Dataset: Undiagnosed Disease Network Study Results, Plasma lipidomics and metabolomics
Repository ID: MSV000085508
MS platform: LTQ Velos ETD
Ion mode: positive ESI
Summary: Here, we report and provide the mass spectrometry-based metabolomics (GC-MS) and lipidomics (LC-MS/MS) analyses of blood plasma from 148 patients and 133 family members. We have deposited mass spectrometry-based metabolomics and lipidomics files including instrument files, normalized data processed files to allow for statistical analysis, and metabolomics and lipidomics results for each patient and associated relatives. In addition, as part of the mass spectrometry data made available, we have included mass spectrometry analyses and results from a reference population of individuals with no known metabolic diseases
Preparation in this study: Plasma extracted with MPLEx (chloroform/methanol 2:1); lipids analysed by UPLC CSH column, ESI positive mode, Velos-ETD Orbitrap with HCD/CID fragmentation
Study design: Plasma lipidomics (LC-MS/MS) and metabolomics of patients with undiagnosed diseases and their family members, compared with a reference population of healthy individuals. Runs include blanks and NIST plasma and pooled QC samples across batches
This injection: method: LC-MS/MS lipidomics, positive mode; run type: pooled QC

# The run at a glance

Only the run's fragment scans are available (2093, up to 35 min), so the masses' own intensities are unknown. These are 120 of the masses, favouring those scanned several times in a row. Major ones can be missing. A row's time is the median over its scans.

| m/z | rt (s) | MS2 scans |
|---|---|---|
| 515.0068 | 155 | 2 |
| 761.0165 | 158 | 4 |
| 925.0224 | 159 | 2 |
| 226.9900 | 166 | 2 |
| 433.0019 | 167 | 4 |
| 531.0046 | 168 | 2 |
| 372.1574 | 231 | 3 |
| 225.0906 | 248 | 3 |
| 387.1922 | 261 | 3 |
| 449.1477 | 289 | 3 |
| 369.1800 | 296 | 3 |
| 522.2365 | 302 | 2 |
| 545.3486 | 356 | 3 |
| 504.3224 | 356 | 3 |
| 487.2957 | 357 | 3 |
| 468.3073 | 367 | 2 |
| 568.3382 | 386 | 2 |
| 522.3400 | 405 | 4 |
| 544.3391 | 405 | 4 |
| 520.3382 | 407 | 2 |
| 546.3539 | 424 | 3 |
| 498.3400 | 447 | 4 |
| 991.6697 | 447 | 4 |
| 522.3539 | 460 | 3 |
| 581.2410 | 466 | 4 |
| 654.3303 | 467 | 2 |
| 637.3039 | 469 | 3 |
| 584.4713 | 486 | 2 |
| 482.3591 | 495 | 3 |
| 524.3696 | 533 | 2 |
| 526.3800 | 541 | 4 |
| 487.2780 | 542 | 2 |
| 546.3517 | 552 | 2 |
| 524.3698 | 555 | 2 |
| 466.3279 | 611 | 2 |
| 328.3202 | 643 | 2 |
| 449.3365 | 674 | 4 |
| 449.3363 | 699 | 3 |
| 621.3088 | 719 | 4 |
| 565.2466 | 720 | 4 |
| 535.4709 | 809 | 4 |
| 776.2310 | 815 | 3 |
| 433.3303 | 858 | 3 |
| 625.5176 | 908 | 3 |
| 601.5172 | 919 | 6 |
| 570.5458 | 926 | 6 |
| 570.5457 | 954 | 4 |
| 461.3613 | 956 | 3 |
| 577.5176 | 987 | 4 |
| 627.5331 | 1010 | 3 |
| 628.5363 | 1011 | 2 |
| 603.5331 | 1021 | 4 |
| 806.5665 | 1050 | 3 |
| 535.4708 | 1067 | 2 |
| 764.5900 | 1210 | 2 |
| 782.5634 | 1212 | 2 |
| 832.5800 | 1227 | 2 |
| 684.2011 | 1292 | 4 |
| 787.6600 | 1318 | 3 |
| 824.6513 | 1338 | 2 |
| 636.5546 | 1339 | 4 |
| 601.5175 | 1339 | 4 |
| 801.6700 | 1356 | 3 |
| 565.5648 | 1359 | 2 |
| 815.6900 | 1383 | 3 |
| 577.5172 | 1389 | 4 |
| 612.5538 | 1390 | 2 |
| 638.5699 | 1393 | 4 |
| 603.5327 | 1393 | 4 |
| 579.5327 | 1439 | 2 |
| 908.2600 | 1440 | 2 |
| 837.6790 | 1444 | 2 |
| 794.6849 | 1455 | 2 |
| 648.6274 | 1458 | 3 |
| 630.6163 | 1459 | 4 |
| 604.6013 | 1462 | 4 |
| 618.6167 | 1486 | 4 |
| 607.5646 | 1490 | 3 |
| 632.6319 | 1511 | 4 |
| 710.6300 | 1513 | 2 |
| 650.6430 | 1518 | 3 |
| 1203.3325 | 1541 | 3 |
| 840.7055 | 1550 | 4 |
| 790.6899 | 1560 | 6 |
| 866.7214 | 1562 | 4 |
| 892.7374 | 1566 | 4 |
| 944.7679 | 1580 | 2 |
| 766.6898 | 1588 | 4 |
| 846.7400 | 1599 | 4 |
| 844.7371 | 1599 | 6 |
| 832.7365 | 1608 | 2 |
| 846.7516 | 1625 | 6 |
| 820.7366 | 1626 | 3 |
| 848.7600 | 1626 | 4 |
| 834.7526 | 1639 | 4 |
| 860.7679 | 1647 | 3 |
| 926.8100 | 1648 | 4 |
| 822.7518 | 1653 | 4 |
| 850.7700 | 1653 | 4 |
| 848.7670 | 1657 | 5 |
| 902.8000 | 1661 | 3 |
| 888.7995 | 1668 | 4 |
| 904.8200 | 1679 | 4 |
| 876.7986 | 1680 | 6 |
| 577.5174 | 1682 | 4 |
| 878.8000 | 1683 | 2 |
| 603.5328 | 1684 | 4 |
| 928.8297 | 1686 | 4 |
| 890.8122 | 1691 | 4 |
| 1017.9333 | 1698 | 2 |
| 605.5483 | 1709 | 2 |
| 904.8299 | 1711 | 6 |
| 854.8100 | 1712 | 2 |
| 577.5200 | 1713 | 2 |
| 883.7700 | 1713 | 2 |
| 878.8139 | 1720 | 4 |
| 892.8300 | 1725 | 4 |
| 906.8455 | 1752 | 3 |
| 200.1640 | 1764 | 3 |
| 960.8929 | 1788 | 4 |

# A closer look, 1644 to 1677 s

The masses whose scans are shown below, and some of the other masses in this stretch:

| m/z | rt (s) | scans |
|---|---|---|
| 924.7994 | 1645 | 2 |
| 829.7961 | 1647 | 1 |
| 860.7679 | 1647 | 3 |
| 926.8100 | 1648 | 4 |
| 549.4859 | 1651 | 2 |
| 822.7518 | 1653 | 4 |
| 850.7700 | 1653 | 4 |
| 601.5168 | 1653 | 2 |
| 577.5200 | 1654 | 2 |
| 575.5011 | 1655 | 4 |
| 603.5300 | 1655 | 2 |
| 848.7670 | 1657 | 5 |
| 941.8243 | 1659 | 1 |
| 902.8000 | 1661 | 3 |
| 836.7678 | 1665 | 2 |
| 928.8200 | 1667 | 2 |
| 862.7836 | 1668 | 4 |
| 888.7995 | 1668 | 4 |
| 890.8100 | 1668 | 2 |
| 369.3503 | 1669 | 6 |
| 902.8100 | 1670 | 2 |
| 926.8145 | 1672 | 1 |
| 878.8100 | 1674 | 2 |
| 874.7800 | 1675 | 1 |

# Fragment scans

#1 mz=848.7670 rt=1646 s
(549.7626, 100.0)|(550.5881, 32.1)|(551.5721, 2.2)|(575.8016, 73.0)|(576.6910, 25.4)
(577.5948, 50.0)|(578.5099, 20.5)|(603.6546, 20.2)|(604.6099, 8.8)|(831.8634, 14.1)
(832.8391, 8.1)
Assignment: Ion formula probably C53H102NO6+. Some main peaks are unassigned, so the spectrum may be mixed.

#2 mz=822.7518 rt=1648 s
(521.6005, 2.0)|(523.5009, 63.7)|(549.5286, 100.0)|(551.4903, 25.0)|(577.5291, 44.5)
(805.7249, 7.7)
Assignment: Ion formula probably C51H100NO6+.

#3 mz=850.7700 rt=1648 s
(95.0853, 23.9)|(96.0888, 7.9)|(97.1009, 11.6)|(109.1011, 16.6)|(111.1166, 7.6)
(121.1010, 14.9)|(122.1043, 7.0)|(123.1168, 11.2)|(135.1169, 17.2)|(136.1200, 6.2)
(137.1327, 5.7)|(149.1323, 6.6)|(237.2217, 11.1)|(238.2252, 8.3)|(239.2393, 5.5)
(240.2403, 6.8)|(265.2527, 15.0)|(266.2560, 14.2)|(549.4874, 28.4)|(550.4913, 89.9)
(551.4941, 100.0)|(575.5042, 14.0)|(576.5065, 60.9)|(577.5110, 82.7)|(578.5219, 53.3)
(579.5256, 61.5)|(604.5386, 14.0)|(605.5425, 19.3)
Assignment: Fragments with one fitting formula: 149.1323 C11H17+, 137.1327 C10H17+, 135.1169 C10H15+, 123.1168 C9H15+, 121.1010 C9H13+, 111.1166 C8H15+, 109.1011 C8H13+, 97.1009 C7H13+, 95.0853 C7H11+.

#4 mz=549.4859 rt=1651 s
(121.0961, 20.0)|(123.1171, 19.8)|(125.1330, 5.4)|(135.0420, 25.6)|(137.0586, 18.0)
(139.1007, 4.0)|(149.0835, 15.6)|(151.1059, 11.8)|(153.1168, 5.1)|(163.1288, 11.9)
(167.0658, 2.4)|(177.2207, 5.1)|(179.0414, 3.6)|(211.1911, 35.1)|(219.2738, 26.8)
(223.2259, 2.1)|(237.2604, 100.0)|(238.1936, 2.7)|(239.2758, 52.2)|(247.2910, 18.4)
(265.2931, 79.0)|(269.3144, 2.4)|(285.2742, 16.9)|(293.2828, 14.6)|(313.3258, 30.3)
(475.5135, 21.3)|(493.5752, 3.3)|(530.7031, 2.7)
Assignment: Composition C35H65O4+; not identified further. This scan alone may not settle the call. Some main peaks are unassigned, so the spectrum may be mixed.

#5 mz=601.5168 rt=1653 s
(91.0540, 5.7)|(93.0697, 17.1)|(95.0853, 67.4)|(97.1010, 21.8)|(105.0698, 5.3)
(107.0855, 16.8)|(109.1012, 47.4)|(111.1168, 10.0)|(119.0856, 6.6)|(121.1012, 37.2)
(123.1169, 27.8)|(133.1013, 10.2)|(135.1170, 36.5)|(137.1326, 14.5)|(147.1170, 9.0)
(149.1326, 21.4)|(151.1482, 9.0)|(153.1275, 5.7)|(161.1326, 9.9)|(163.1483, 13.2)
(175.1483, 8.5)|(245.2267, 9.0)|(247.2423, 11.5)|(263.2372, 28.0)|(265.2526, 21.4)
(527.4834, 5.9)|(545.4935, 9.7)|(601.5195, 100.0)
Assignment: Ion formula probably C39H69O4+. (p = 0.85).
Assigned peaks:
- 601.5195 C39H69O4+ (precursor)
- 545.4935 C36H65O3+
- 527.4834 C36H63O2+
- 265.2526 C18H33O+
- 263.2372 C18H31O+
- 247.2423 C18H31+
- 245.2267 C18H29+
- 175.1483 C13H19+
- 163.1483 C12H19+
- 161.1326 C12H17+
- 153.1275 C10H17O+
- 151.1482 C11H19+
- 149.1326 C11H17+
- 147.1170 C11H15+
- 137.1326 C10H17+
- 135.1170 C10H15+
- 133.1013 C10H13+
- 123.1169 C9H15+
- 121.1012 C9H13+
- 119.0856 C9H11+
- 111.1168 C8H15+
- 109.1012 C8H13+
- 107.0855 C8H11+
- 105.0698 C8H9+
- 97.1010 C7H13+
- 95.0853 C7H11+
- 93.0697 C7H9+
- 91.0540 C7H7+

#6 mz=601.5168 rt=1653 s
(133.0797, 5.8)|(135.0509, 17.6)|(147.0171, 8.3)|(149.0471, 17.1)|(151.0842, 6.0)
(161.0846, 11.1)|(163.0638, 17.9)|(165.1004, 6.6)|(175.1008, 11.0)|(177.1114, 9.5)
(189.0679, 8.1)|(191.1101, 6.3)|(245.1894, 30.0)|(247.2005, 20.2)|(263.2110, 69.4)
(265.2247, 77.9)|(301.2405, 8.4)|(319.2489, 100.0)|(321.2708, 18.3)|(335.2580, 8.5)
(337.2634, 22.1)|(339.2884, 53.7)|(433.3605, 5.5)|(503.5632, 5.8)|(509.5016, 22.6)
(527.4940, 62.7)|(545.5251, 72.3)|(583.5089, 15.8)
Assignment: Ion formula probably C39H69O4+. This scan alone may not settle the call. Some main peaks are unassigned, so the spectrum may be mixed.

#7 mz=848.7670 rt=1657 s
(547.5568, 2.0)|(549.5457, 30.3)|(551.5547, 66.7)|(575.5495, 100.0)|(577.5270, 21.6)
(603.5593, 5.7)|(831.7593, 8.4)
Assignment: Ion formula probably C53H102NO6+. This scan alone may not settle the call.

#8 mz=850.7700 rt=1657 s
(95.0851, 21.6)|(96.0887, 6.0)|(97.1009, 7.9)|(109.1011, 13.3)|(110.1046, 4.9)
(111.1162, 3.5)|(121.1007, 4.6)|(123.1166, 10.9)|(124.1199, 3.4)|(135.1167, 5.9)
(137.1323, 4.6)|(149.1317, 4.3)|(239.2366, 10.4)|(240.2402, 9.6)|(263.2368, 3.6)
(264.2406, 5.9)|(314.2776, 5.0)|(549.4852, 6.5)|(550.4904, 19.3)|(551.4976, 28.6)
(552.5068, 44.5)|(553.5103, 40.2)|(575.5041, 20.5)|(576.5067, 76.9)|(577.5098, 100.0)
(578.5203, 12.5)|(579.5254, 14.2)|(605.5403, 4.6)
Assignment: Fragments with one fitting formula: 135.1167 C10H15+, 123.1166 C9H15+, 109.1011 C8H13+, 97.1009 C7H13+, 95.0851 C7H11+.

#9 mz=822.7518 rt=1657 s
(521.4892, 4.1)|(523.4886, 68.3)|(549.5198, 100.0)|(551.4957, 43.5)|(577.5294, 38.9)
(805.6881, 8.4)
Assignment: Ion formula probably C51H100NO6+. This scan alone may not settle the call.

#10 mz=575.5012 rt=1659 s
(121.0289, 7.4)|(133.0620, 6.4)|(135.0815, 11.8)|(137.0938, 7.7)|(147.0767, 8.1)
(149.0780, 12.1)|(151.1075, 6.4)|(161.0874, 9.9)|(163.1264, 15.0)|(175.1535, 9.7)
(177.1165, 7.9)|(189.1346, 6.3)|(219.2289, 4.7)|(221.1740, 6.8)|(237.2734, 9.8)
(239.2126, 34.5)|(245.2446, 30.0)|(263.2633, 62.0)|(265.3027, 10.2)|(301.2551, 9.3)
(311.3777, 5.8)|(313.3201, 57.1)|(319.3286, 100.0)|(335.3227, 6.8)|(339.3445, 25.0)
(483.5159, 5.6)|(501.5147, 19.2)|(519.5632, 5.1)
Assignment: Composition C37H67O4+; not identified further. This scan alone may not settle the call. Some main peaks are unassigned, so the spectrum may be mixed.

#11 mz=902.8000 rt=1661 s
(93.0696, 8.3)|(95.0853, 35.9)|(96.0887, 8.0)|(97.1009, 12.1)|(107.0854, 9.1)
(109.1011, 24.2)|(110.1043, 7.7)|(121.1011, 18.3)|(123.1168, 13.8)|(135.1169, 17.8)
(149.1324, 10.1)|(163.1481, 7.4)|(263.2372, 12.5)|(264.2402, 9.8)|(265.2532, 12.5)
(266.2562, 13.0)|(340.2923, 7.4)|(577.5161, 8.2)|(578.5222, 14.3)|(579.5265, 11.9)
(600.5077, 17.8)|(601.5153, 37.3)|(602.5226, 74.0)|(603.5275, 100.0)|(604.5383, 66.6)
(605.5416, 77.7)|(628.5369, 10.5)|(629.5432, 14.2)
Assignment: Fragments with one fitting formula: 163.1481 C12H19+, 149.1324 C11H17+, 135.1169 C10H15+, 123.1168 C9H15+, 121.1011 C9H13+, 109.1011 C8H13+, 107.0854 C8H11+, 97.1009 C7H13+, 95.0853 C7H11+, 93.0696 C7H9+.

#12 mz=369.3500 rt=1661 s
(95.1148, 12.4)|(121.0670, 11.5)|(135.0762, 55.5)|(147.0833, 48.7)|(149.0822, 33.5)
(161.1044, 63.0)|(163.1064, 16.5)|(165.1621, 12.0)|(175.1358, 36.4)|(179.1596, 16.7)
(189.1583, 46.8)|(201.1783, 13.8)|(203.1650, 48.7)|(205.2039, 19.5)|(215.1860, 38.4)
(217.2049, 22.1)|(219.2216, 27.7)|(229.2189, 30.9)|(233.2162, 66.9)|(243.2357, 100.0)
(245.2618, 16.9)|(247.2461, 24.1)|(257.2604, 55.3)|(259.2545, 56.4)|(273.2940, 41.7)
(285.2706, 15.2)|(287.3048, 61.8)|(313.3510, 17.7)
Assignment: Ion formula probably C27H45+. This scan alone may not settle the call. Some main peaks are unassigned, so the spectrum may be mixed.

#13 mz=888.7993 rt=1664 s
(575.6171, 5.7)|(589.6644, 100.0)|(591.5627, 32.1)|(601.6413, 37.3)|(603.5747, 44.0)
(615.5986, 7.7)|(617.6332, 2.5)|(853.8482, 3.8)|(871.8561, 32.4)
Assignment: Ion formula probably C56H106NO6+.

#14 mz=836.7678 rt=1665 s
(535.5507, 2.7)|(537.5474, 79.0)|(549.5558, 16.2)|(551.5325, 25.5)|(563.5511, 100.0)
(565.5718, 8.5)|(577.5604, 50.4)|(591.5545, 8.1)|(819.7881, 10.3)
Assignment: Ion formula probably C52H102NO6+. This scan alone may not settle the call.

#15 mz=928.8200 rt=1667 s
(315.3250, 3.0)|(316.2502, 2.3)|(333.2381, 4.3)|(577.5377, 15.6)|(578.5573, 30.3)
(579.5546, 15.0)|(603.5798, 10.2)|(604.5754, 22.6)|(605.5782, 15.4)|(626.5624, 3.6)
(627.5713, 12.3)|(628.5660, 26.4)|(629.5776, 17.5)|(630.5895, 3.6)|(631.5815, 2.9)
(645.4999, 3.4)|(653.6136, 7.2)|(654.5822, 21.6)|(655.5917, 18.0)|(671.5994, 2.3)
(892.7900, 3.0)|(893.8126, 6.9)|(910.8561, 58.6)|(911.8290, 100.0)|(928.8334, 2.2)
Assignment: Composition C59H108NO6+; not identified further. What was isolated is the M+2 isotope of that ion.

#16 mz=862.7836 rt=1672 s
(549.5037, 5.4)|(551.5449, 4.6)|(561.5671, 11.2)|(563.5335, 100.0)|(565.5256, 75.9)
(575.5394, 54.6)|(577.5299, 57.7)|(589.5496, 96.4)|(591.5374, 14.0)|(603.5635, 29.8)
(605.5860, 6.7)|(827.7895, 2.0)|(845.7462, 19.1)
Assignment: Ion formula probably C54H104NO6+.

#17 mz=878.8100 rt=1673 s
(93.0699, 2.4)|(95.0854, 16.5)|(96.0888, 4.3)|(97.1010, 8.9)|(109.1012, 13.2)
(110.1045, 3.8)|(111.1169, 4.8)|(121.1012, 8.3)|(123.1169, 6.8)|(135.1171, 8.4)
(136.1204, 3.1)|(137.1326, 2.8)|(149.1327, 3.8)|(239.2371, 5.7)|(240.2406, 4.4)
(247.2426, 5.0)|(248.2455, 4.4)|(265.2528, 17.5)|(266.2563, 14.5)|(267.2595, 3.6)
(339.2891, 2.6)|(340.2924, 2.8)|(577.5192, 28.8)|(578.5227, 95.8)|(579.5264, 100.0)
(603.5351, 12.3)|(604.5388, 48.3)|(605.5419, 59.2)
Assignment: Fragments with one fitting formula: 135.1171 C10H15+, 123.1169 C9H15+, 121.1012 C9H13+, 109.1012 C8H13+, 97.1010 C7H13+, 95.0854 C7H11+.

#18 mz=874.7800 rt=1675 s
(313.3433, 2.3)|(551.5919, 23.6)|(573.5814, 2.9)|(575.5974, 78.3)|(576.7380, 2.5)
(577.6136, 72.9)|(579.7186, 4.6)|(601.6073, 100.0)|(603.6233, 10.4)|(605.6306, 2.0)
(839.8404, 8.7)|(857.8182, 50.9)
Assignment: Ion formula probably C55H104NO6+. This scan alone may not settle the call.

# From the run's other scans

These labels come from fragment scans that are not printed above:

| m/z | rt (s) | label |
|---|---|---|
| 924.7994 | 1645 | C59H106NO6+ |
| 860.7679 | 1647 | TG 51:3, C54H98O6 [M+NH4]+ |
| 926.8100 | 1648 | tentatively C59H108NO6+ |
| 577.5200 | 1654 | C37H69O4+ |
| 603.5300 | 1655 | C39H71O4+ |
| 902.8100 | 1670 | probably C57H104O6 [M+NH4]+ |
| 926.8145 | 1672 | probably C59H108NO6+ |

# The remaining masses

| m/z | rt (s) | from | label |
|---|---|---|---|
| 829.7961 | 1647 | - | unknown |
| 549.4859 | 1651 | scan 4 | probably C35H65O4+ (the spectrum may be mixed) |
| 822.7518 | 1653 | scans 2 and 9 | tentatively C51H100NO6+ |
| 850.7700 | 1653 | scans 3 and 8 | unknown |
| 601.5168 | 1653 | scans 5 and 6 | tentatively C39H69O4+ |
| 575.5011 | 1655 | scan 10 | probably C37H67O4+ (the spectrum may be mixed) |
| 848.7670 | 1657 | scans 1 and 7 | tentatively C53H102NO6+ (the spectrum may be mixed) |
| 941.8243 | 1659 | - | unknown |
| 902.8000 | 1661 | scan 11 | unknown |
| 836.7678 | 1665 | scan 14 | tentatively C52H102NO6+ |
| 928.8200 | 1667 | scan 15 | perhaps an isotope peak of C59H108NO6+ |
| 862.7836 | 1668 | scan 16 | tentatively C54H104NO6+ |
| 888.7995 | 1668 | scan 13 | tentatively C56H106NO6+ |
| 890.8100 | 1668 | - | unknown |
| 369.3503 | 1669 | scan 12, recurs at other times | tentatively C27H45+ (the spectrum may be mixed) (perhaps background, or a peak's tail) |
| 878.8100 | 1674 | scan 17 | unknown |
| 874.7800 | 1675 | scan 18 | tentatively C55H104NO6+ |